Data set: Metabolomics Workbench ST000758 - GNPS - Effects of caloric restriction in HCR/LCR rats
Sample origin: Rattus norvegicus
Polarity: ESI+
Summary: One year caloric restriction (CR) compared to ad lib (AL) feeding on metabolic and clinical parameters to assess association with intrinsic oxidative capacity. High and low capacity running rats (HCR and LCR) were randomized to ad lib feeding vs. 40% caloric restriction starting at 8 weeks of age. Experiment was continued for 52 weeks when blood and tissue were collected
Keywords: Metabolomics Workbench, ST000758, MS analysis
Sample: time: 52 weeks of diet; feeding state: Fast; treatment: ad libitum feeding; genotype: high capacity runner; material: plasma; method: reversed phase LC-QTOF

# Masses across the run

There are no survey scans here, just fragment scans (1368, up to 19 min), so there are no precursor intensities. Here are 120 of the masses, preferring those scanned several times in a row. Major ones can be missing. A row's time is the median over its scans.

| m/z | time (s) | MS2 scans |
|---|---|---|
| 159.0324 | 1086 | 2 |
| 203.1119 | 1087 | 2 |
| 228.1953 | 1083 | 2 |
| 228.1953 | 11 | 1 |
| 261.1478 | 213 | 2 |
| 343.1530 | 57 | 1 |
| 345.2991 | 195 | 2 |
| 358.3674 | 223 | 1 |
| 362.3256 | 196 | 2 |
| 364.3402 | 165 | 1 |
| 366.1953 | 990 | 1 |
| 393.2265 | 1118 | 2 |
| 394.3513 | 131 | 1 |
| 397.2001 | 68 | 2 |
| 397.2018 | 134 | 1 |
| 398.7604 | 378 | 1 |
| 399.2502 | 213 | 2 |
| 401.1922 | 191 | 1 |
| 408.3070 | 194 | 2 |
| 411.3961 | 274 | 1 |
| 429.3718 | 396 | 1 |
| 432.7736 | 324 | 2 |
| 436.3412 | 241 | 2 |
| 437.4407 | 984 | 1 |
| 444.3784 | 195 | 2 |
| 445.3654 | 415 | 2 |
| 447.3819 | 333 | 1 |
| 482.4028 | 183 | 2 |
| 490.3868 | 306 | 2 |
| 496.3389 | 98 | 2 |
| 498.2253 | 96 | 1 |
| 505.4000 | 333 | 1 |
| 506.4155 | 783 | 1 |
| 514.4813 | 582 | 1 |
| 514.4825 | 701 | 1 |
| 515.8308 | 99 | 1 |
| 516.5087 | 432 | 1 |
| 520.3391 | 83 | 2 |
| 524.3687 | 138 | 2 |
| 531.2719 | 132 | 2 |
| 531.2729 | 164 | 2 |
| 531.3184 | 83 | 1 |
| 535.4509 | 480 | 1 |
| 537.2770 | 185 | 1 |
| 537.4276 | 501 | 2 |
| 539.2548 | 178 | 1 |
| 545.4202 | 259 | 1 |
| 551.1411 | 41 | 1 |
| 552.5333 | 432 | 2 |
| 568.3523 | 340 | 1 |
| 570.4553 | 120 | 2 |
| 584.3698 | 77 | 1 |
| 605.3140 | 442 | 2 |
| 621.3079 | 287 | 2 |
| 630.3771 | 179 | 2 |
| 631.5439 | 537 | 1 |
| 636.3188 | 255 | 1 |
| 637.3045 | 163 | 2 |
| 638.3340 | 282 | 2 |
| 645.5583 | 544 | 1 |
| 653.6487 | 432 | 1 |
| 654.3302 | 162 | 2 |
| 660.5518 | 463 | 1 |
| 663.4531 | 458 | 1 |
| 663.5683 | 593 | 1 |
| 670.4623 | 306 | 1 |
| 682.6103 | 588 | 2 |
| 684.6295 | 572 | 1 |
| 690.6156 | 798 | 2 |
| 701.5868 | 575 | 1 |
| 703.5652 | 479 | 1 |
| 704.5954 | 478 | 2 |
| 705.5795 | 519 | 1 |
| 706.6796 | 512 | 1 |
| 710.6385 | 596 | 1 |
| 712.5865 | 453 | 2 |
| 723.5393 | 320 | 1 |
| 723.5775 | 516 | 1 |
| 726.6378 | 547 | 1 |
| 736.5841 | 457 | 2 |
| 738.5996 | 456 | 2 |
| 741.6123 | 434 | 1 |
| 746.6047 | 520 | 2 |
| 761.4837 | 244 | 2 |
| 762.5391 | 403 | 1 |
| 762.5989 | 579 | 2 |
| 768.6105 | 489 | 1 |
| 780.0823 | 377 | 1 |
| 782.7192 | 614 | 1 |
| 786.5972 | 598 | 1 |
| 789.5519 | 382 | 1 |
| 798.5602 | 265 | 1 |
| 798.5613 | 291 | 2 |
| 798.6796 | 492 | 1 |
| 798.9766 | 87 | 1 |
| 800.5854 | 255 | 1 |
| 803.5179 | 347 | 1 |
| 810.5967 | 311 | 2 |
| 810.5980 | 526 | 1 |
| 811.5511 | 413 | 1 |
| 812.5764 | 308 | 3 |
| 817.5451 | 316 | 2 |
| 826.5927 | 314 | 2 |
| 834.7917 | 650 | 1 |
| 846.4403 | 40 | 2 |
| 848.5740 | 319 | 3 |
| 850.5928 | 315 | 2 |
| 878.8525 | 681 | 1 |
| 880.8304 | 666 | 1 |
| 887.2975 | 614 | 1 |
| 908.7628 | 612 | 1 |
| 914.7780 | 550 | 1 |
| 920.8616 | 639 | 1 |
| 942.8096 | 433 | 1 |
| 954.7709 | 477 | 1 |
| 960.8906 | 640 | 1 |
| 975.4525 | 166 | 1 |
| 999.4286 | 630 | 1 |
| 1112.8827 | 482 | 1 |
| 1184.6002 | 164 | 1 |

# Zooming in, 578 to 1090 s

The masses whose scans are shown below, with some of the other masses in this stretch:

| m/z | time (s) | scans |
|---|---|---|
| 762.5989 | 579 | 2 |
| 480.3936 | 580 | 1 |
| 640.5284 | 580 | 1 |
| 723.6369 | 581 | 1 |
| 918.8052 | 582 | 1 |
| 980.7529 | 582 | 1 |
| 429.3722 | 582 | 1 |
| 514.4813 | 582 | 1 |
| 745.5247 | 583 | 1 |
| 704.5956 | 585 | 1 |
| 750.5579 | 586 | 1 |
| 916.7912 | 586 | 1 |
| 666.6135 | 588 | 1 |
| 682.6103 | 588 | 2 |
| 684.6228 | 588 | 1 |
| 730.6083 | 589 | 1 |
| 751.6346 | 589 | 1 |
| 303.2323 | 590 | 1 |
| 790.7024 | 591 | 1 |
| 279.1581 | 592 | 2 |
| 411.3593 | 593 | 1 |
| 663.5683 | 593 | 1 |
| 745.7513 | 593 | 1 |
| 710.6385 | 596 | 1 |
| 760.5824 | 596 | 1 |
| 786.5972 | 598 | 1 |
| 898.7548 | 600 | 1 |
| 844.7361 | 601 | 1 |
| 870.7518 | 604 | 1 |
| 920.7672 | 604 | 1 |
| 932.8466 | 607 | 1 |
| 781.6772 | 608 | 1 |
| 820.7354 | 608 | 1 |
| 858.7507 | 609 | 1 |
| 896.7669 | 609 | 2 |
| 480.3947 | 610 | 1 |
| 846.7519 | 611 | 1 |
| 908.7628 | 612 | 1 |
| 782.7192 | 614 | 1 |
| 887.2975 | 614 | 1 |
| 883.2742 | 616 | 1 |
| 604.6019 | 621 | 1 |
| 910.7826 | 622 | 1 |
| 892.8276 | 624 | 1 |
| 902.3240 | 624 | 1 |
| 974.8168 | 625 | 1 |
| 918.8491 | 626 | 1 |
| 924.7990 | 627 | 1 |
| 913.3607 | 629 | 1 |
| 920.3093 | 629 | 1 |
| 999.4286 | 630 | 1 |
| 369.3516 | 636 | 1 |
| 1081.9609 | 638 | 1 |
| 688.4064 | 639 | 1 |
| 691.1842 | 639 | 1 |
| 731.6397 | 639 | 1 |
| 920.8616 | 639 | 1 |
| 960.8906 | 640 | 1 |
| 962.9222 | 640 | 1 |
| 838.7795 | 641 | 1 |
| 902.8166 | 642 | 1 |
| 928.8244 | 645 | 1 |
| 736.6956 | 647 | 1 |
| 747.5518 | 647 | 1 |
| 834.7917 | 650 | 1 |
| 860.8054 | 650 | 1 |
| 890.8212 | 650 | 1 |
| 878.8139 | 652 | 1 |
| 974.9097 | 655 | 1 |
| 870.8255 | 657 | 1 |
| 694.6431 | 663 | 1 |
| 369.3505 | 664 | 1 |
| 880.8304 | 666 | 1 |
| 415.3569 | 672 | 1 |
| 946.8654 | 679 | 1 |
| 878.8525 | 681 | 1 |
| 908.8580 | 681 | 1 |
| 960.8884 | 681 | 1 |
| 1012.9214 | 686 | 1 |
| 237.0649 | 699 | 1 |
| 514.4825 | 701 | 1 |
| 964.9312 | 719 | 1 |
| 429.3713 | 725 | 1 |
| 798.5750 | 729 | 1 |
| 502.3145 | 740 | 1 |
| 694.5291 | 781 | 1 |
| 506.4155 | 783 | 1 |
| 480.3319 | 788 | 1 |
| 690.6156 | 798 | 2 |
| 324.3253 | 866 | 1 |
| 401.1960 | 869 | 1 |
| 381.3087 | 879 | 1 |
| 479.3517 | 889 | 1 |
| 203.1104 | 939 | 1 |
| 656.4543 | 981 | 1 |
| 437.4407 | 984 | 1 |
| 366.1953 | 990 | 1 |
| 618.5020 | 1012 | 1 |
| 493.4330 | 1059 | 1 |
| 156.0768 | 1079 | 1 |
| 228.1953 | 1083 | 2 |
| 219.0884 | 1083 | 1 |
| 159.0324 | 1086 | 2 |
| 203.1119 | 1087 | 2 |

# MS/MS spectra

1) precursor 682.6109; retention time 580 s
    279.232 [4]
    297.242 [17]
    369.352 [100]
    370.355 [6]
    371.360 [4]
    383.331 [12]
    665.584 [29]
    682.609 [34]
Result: [M+NH4]+ of CE 18:2;O, C45H76O3. Estimated probability 0.97.

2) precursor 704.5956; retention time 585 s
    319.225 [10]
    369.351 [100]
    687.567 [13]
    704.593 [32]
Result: Probably CE 20:5;O, C47H74O3, as [M+NH4]+. Estimated probability 0.87.

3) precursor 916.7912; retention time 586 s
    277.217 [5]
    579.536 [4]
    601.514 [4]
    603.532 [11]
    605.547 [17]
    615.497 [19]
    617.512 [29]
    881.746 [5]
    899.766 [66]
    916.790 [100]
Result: Mass differences fit NH3 to 899.766. No formula scored well. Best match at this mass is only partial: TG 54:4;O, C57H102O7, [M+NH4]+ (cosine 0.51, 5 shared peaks).

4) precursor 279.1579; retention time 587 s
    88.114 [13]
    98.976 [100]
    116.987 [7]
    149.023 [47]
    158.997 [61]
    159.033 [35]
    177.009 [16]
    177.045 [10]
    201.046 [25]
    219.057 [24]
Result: Probably not a sample metabolite as such: calcium adduct ion, CaC10H27N2O4+. Estimated probability 0.73.

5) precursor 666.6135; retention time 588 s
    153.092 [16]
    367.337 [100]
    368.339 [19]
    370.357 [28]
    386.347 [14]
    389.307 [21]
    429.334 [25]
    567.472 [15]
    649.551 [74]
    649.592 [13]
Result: Mass differences fit NH3 to 649.592. Ion formula probably C45H80NO2+. This scan alone may not settle the call.

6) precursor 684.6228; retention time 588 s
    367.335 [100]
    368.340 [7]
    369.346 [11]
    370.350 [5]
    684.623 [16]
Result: Ion formula probably C45H82NO3+. Estimated probability 0.65.
Ranked candidates for C45H78O3 [M+NH4]+: CCCCCCCCC=CCCCCCCCC(=O)OC1CC(O)CC2=CCC3C4CCC(C(C)CCCC(C)C)C4(C)CCC3C21C 17%; CCCCCCCCC=CCCCCCCCC(=O)OC1CCC2(C)C(=CC(O)C3C2CCC2(C)C(C(C)CCCC(C)C)CCC32)C1 12%; CCCCCCCCC=CCCCCCCCC(=O)OC1C=C2CC(O)CCC2(C)C2CCC3(C)C(C(C)CCCC(C)C)CCC3C12 10%; something else 61%

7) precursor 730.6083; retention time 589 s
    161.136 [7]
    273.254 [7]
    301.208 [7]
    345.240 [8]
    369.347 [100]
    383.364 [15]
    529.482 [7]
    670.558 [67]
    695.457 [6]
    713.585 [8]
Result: The ion is C49H80NO3+. This scan alone may not settle the call.

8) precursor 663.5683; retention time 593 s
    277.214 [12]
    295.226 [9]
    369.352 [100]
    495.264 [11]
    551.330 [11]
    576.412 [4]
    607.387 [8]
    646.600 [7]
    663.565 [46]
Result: The ion is C45H75O3+. Another ion of the same compound would help confirm this. Estimated probability 0.95.

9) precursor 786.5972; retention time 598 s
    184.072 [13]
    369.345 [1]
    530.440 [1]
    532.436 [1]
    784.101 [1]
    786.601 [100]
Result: phosphatidylcholine; PC 36:2; C44H84NO8P; [M+H]+. Sum composition; the individual chains are not resolved.

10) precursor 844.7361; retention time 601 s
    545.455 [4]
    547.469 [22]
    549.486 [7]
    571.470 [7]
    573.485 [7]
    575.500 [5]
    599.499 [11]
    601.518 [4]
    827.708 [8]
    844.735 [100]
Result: The ion is C53H98NO6+.

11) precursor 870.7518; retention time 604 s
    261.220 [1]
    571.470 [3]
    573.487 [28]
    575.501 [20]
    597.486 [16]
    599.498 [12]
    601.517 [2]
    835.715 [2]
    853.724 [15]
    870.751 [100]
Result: The ion is C55H100NO6+. Estimated probability 1.00. Class: Glycerolipids.

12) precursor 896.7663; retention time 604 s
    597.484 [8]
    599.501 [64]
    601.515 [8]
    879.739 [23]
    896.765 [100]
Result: Level 4: C57H102NO6+.

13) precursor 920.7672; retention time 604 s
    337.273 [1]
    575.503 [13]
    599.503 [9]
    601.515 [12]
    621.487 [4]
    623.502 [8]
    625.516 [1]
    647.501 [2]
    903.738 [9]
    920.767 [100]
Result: The ion is C59H102NO6+. Estimated probability 1.00. Class: Glycerolipids.

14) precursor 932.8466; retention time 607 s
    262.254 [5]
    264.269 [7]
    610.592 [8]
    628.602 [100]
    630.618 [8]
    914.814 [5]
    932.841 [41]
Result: Ion formula probably C59H112NO6+. The selected precursor is its M+2 isotope peak. Estimated probability 0.57.

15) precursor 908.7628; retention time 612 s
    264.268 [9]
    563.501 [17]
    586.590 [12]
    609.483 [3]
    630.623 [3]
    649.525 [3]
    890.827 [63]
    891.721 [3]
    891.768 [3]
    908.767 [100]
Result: The ion is C58H102NO6+.

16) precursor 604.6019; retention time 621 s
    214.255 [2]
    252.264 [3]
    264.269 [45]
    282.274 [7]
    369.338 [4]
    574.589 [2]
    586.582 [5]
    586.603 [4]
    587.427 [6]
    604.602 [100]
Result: [M+H-H2O]+ of Cer 18:1;O2/22:0, C40H79NO3 (rule-based lipid annotation). Double-bond positions are not determined.

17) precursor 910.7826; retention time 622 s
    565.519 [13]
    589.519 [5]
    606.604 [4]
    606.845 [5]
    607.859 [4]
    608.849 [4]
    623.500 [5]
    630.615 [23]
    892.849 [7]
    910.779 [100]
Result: triacylglycerol; TG 55:6; C58H100O6; [M+NH4]+.

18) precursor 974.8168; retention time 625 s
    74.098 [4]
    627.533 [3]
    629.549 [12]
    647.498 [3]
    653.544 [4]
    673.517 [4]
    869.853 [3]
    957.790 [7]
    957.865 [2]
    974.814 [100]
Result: The ion is C63H108NO6+. Estimated probability 0.95.

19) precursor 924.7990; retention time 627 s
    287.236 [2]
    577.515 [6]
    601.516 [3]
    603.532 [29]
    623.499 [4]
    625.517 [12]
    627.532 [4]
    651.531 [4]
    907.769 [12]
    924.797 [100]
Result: The ion is C59H106NO6+. Estimated probability 1.00.

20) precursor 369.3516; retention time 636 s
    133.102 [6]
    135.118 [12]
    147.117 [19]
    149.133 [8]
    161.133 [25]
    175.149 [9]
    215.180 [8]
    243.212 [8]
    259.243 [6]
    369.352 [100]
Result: The ion is C27H45+. Estimated probability 1.00.

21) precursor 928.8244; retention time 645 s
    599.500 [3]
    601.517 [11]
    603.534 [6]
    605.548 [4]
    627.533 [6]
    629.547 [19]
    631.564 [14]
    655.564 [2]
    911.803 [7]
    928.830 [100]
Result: C59H110NO6+; most likely C59H106O6 as [M+NH4]+. No structure assigned. Estimated probability 0.99.

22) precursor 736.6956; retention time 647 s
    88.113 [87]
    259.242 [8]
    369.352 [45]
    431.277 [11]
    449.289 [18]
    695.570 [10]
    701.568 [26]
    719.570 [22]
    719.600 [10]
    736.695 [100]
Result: The ion is C50H90NO2+. Estimated probability 0.91.

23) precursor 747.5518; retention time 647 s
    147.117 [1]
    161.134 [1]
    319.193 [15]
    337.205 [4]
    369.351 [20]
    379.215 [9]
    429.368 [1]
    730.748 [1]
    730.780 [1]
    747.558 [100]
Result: Small ions: 161.134 C12H17+, 147.117 C11H15+. No formula scored well. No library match.

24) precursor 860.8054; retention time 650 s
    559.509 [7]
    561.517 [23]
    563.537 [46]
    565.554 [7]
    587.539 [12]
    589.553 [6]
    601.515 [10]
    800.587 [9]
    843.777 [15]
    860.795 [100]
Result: The ion is C55H106NO5+. Estimated probability 0.99.

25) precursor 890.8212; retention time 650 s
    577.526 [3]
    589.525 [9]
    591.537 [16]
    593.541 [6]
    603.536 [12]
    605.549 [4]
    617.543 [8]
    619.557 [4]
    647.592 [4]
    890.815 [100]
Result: The ion is C56H108NO6+. Estimated probability 1.00. Class: Glycerolipids.

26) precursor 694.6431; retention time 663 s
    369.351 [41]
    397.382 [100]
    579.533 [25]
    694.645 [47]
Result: [M+NH4]+ of C47H80O2: SE 29:1/18:2, CCCCCC=CCC=CCCCCCCCC(=O)OC1CCC2(C)C(=CCC3C2CCC2(C)C(C(C)CCC(CC)C(C)C)CCC32)C1, or an isomer much like it. Estimated probability 0.94. Class: Steroids and steroid derivatives.
Ranked candidates for C47H80O2 [M+NH4]+: SE 29:1/18:2, CCCCCC=CCC=CCCCCCCCC(=O)OC1CCC2(C)C(=CCC3C2CCC2(C)C(C(C)CCC(CC)C(C)C)CCC32)C1 46%; CCCCCC1CC1CC1CC1CCCCCCCC(=O)OC1CCC2(C)C(=CCC3C2CCC2(C)C(C(C)CCCC(C)C)CCC32)C1 9%; something else 45%

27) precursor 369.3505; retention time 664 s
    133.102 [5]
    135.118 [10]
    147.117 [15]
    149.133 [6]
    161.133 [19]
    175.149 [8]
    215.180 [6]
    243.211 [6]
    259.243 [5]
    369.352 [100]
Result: The ion is C27H45+. Estimated probability 1.00.

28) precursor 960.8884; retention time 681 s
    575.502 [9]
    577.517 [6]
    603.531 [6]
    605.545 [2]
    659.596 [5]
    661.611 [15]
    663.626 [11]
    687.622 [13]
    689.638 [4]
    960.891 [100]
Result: The ion is C61H118NO6+. Estimated probability 1.00.

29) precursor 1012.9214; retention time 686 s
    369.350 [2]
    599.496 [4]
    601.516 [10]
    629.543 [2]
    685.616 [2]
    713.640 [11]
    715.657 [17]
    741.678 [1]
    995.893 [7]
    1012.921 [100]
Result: The ion is C65H122NO6+. Estimated probability 1.00. Class: Glycerolipids.

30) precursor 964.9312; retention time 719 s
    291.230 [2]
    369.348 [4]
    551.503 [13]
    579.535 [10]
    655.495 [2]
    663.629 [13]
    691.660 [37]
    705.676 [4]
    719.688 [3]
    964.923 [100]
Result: Ion formula probably C61H122NO6+.

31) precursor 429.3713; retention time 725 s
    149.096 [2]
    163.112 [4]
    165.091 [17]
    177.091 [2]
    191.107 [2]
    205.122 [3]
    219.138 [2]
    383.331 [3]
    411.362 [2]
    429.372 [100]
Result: The ion is C29H49O2+. Estimated probability 0.99. Class: Prenol lipids.

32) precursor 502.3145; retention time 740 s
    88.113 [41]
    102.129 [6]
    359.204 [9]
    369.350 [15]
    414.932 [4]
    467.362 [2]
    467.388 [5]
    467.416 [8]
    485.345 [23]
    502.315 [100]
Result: Small ions: 102.129 C6H16N+, 88.113 C5H14N+. No formula scored well. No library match.

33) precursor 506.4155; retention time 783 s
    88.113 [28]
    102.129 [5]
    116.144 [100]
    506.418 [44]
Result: Small ions: 116.144 C7H18N+, 88.113 C5H14N+. Tentative formulas, best first: C31H56NO4+ 0.17. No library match.

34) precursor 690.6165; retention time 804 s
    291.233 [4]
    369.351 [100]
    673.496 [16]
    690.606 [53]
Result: cholesteryl ester; CE 20:4; C47H76O2; [M+NH4]+. The chain is known only by its carbons and double bonds.

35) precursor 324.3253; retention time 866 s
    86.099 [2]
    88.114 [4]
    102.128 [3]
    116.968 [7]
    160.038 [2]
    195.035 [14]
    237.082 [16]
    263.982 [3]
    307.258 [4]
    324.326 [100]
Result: Small ions: 102.128 C6H16N+. No formula scored well. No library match.

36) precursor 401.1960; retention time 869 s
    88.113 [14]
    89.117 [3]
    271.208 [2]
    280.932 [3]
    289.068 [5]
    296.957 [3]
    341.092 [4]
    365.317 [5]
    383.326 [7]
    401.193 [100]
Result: Small ions: 88.113 C5H14N+. No formula scored well. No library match.

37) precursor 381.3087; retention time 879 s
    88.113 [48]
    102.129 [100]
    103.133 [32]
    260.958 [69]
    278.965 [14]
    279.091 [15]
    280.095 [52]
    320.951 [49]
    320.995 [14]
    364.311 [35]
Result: Small ions: 102.129 C6H16N+, 88.113 C5H14N+. No formula scored well. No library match.

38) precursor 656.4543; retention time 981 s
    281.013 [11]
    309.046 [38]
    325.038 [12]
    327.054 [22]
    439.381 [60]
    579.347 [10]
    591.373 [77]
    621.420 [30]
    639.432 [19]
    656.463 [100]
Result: Mass differences fit NH3 to 639.432, H2O + NH3 to 621.420. No formula scored well. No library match.

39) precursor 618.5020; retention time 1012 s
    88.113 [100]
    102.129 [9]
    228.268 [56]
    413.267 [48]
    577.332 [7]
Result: Small ions: 102.129 C6H16N+, 88.113 C5H14N+. No formula scored well. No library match.

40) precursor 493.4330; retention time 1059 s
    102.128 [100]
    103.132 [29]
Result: Small ions: 102.128 C6H16N+. Tentative formulas, best first: C30H57N2O3+ 0.10. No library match.

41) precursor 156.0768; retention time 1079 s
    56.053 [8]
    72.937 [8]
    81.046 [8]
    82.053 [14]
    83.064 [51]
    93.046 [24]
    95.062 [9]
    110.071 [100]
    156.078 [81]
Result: Putatively histidine (C6H9N3O2, [M+H]+): NC(Cc1cnc[nH]1)C(=O)O Regioisomers cannot be ruled out by MS2.

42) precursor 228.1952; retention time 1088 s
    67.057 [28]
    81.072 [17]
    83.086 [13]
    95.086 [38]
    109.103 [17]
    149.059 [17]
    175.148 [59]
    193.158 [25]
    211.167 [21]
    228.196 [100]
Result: The ion is C13H26NO2+. Estimated probability 1.00.

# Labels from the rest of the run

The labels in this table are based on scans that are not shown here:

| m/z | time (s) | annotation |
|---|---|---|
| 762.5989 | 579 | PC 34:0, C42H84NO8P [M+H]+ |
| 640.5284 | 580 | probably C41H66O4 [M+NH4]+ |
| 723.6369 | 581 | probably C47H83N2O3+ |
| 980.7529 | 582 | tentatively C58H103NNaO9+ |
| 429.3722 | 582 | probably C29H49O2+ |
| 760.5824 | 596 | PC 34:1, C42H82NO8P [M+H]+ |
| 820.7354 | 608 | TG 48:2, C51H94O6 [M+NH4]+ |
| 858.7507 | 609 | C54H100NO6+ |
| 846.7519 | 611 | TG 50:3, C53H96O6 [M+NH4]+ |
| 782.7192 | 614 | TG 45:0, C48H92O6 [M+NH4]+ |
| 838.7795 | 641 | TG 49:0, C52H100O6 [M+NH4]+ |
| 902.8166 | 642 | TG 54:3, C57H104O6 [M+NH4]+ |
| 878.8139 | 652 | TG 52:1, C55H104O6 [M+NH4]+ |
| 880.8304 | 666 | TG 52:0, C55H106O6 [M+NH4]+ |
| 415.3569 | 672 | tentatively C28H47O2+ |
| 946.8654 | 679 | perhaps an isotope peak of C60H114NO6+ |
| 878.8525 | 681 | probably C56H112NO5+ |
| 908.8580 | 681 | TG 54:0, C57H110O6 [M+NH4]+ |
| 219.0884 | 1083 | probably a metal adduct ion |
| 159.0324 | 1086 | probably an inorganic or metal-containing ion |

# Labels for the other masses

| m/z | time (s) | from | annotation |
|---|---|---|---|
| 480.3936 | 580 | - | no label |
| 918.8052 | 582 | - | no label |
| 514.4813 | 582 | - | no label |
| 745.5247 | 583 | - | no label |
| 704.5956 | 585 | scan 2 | likely CE 20:5;O, C47H74O3 [M+NH4]+ |
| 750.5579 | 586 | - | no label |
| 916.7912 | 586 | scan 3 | no label |
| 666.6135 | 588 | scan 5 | tentatively C45H80NO2+ |
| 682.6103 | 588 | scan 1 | CE 18:2;O, C45H76O3 [M+NH4]+ |
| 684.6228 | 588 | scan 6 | tentatively C45H82NO3+ |
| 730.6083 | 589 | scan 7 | probably C49H80NO3+ |
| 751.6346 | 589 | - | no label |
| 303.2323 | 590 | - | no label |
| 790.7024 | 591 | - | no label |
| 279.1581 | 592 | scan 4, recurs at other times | probably a calcium adduct ion (perhaps background, or a peak's tail) |
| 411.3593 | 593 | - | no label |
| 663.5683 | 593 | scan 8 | probably C45H75O3+ |
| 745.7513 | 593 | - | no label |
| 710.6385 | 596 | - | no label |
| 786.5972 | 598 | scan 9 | PC 36:2, C44H84NO8P [M+H]+ |
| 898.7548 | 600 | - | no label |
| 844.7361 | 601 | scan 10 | probably C53H98NO6+ |
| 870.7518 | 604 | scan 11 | C55H100NO6+ |
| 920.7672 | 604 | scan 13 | C59H102NO6+ |
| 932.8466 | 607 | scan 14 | perhaps an isotope peak of C59H112NO6+ |
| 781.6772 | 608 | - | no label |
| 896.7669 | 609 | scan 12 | C57H102NO6+ |
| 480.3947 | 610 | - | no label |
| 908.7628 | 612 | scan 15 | probably C58H102NO6+ |
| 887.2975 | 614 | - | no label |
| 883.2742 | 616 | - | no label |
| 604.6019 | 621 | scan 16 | Cer 18:1;O2/22:0, C40H79NO3 [M+H-H2O]+ |
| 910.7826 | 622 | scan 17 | TG 55:6, C58H100O6 [M+NH4]+ |
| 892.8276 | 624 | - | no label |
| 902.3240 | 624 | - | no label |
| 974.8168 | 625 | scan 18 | C63H108NO6+ |
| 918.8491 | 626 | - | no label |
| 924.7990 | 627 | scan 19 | C59H106NO6+ |
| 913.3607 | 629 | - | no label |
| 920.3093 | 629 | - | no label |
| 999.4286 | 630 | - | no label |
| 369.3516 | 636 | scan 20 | C27H45+ |
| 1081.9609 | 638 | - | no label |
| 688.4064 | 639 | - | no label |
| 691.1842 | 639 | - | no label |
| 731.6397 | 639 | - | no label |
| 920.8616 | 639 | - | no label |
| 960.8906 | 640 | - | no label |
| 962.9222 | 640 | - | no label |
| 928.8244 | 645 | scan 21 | probably C59H106O6 [M+NH4]+ |
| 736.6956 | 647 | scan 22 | C50H90NO2+ |
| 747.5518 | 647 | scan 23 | no label |
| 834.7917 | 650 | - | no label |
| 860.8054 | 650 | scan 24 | C55H106NO5+ |
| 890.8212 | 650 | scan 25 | C56H108NO6+ |
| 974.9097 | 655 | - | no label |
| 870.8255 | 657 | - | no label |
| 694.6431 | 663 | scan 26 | SE 29:1/18:2 or an isomer, C47H80O2 [M+NH4]+ |
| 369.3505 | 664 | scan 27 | C27H45+ |
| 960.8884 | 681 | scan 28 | C61H118NO6+ |
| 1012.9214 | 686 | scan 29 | C65H122NO6+ |
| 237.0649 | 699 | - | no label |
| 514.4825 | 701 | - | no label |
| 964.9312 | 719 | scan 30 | tentatively C61H122NO6+ |
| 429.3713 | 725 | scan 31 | C29H49O2+ |
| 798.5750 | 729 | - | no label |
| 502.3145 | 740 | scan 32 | no label |
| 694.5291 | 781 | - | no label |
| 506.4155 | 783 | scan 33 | no label |
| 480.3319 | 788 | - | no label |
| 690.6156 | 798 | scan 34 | CE 20:4, C47H76O2 [M+NH4]+ |
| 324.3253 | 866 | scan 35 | no label |
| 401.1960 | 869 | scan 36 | no label |
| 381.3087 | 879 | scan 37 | no label |
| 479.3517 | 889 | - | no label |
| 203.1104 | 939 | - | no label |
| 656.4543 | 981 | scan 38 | no label |
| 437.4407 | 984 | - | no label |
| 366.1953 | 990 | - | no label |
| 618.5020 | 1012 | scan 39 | no label |
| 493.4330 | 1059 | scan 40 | no label |
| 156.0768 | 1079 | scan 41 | putatively histidine, C6H9N3O2 [M+H]+ |
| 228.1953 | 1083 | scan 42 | C13H26NO2+ |
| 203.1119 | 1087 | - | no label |